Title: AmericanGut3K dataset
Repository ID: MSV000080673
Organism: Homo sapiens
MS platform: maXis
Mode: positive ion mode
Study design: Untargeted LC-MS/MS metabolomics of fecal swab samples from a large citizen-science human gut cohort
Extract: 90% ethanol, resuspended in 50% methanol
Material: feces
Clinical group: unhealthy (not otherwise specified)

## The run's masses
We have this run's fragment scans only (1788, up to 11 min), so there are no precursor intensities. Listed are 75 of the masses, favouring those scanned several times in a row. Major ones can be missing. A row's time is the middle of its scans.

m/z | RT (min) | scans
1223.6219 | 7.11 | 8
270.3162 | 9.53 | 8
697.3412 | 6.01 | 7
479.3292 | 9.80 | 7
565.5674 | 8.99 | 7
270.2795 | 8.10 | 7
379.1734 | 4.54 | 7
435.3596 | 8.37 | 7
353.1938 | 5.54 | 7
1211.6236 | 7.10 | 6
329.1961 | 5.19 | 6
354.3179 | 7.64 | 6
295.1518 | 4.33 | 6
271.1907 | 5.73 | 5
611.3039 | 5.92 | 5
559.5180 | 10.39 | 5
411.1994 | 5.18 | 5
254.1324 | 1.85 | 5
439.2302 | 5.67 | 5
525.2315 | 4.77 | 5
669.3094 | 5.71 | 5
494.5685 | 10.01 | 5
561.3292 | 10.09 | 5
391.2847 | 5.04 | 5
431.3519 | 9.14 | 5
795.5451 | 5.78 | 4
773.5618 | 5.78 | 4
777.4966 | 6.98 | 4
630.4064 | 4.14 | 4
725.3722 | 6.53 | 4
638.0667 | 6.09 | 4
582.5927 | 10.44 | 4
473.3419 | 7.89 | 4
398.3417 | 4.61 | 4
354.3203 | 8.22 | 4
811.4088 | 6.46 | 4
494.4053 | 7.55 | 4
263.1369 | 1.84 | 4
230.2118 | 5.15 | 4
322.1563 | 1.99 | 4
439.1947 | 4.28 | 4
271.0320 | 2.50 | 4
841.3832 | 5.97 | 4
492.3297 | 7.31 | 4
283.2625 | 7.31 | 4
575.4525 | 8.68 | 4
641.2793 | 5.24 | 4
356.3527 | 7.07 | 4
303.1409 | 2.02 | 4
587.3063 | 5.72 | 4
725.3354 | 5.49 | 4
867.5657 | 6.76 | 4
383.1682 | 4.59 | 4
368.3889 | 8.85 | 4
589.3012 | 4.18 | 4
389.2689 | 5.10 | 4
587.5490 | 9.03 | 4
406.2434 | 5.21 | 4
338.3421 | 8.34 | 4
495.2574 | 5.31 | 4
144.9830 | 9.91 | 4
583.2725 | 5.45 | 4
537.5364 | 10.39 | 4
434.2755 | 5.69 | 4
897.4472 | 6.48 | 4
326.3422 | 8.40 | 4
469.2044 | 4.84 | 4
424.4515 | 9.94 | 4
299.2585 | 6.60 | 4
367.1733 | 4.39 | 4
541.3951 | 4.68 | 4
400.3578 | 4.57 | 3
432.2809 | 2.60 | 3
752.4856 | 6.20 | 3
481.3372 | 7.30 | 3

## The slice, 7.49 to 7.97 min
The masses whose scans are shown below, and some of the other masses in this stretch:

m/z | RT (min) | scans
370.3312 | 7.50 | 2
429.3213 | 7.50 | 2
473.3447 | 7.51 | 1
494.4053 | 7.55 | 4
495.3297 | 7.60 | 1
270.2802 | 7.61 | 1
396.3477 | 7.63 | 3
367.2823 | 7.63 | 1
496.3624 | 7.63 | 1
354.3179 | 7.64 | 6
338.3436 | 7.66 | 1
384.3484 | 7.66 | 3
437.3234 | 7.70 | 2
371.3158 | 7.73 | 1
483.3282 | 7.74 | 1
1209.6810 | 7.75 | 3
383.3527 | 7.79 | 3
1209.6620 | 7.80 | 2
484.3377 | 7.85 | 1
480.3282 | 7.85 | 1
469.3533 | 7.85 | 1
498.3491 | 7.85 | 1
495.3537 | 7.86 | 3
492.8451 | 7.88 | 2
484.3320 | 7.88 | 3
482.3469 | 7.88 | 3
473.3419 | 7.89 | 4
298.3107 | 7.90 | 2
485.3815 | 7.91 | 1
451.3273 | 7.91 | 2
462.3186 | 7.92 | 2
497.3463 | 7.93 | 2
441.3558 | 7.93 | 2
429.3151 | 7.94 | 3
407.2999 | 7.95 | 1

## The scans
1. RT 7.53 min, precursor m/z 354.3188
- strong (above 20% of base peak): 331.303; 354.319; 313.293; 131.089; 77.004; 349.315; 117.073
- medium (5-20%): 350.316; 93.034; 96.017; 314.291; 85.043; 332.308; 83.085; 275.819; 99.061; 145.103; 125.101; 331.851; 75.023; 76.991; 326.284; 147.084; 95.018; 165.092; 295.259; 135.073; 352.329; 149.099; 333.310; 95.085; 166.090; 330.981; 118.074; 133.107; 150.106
Fragments with one fitting formula: 95.085 C7H11+, 93.034 C6H5O+, 83.085 C6H11+.

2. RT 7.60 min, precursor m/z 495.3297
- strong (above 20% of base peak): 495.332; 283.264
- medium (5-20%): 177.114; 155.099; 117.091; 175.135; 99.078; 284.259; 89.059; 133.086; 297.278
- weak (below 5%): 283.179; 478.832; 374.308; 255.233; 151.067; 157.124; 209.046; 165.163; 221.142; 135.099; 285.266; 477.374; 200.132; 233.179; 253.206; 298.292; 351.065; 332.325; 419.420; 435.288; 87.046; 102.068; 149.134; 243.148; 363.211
Tentative composition C28H47O7+. A better scan would help confirm this.

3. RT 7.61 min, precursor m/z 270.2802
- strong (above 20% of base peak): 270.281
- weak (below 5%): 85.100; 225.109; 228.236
Tentative composition C17H36NO+. A better scan would help confirm this.

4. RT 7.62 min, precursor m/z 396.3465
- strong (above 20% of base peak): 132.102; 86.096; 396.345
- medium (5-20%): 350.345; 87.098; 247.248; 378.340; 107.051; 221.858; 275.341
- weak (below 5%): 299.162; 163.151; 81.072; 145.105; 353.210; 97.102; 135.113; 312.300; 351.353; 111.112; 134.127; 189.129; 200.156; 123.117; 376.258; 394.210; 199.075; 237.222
Tentatively the lipid FA 18:1 amide of leucine (C24H45NO3, [M+H]+). A better scan would help confirm this.
Assigned peaks: 86.096: C5H12N+; 97.102: C7H13+; 132.102: C6H14NO2+; 396.345: precursor

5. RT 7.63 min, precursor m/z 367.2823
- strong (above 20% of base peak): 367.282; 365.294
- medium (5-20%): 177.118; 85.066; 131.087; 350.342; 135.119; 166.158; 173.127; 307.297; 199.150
Tentative composition C20H40NaO4+. A better scan would help confirm this.

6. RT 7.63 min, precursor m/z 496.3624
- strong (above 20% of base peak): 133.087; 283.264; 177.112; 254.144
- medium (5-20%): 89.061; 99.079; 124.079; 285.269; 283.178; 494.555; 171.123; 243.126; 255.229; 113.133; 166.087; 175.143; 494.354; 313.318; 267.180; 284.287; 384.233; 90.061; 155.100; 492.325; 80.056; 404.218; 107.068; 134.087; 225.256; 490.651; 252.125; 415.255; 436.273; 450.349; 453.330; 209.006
Tentative composition C28H50NO6+.
Assigned peaks: 113.133: C8H17+; 225.256: C16H33+; 243.126: C15H17NO2+•; 267.180: C12H27O6+; 283.178: C15H25NO4+•; 283.264: C18H35O2+

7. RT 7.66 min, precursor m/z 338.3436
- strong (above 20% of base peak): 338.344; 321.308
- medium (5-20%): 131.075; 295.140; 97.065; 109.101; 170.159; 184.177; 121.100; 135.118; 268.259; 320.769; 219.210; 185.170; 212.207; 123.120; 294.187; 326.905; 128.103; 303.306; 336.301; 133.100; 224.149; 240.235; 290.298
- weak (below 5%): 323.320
Composition C22H44NO+; not identified further. A better scan would help confirm this.

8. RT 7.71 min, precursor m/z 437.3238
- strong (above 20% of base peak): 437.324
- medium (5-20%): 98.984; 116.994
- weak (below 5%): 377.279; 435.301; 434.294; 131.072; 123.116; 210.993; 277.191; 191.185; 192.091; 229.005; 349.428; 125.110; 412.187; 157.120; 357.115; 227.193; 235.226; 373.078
Tentative composition C24H46NaO5+. This ion alone may not settle the call.
Assigned peaks: 123.116: C9H15+; 437.324: precursor

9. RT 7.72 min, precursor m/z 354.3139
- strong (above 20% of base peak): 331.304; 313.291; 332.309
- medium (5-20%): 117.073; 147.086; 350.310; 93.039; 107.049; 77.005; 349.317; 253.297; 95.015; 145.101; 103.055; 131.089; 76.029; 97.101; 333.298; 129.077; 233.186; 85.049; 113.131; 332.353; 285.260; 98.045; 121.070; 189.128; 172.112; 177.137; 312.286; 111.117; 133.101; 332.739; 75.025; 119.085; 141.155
Fragments with one fitting formula: 172.112 C12H14N+, 145.101 C11H13+, 119.085 C9H11+, 111.117 C8H15+, 103.055 C8H7+, 97.101 C7H13+.

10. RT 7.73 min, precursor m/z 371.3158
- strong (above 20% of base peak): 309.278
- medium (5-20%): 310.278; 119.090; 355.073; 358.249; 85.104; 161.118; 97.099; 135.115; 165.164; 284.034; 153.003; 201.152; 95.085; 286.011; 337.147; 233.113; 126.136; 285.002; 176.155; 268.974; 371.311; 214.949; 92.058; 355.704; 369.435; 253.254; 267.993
Tentative composition C22H43O4+.
Assigned peaks: 95.085: C7H11+; 161.118: C8H17O3+; 165.164: C12H21+; 253.254: C17H33O+; 309.278: C20H37O2+ (loss of C2H6O2); 371.311: precursor

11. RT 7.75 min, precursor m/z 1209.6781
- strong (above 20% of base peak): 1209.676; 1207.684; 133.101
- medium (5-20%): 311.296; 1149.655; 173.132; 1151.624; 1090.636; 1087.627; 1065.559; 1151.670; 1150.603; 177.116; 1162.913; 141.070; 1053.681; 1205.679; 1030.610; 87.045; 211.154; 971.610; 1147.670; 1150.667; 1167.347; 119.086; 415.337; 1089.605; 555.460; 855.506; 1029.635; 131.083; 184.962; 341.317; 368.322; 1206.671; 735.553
Losses from the precursor: C3H9N to 1150.603, C2H4O2 to 1149.655. Fragments with one fitting formula: 141.070 C11H9+, 119.086 C9H11+.

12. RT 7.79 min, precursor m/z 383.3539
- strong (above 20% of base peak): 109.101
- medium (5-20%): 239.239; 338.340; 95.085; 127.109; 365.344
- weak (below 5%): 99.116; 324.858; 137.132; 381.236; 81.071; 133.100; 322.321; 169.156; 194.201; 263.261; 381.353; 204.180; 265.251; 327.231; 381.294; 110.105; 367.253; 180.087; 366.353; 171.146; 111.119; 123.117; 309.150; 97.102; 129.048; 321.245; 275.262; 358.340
Likely formula C24H46O3 ([M+H]+, ion C24H47O3+).
Assigned peaks: 95.085: C7H11+; 99.116: C7H15+; 109.101: C8H13+; 137.132: C10H17+

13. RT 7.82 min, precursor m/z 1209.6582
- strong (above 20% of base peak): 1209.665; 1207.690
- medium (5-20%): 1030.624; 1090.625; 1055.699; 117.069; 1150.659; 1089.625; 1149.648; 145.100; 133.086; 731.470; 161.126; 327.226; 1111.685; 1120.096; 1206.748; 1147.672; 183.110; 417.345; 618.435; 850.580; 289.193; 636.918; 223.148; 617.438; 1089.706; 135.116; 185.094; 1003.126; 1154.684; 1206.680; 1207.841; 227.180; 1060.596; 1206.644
Losses from the precursor: H3PO4 to 1111.685. Fragments with one fitting formula: 135.116 C10H15+.

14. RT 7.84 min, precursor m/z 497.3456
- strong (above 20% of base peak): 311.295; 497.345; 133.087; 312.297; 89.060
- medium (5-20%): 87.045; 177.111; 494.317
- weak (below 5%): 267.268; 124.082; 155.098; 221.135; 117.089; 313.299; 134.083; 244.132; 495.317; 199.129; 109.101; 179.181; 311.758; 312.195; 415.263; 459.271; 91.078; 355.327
Tentative composition C26H50NaO7+.
Assigned peaks: 87.045: C4H7O2+; 267.268: C18H35O+; 311.295: C20H39O2+; 497.345: precursor

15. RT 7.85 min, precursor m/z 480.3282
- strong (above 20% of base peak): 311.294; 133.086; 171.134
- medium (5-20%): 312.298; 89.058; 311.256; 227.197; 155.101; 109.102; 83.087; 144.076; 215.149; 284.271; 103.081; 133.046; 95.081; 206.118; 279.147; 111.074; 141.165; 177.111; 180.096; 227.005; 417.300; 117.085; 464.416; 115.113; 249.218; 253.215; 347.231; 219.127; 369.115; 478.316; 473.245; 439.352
Tentative composition C27H46NO6+. A better scan would help confirm this.
Assigned peaks: 109.102: C8H13+; 206.118: C12H16NO2+; 253.215: C16H29O2+; 311.256: C19H35O3+; 311.294: C20H39O2+; 417.300: C26H41O4+ (loss of CH5NO2)

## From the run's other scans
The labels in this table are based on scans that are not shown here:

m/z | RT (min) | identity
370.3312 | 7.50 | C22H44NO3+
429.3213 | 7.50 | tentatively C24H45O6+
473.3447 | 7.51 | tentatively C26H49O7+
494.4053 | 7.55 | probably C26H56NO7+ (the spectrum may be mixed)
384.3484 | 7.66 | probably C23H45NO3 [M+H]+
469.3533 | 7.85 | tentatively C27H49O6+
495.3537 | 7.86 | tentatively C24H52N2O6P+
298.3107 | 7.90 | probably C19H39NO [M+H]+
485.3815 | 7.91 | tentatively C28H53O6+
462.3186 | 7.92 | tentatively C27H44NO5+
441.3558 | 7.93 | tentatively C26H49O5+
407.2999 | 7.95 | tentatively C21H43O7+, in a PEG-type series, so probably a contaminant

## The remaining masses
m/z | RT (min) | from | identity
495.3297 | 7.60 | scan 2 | tentatively C28H47O7+
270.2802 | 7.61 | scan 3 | tentatively C17H36NO+
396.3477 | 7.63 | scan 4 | tentatively FA 18:1 amide of leucine, C24H45NO3 [M+H]+
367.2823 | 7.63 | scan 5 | tentatively C20H40NaO4+
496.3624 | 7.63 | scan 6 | tentatively C28H50NO6+
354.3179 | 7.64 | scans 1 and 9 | unassigned
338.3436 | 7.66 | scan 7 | probably C22H44NO+
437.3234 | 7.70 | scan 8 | tentatively C24H46NaO5+
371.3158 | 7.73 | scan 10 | tentatively C22H43O4+
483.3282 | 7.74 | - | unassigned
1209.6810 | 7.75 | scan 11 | unassigned
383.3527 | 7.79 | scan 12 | probably C24H46O3 [M+H]+
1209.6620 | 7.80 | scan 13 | unassigned
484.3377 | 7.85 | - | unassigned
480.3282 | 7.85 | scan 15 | tentatively C27H46NO6+
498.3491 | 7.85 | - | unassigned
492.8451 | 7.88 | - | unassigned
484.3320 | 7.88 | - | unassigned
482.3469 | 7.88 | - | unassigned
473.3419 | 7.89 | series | probably a PEG-type polymer or detergent, in a series with steps of C2H4O
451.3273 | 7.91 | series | probably a PEG-type polymer or detergent, in a series with steps of C2H4O
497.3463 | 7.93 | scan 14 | tentatively C26H50NaO7+
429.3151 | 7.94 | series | probably a PEG-type polymer or detergent, in a series with steps of C2H4O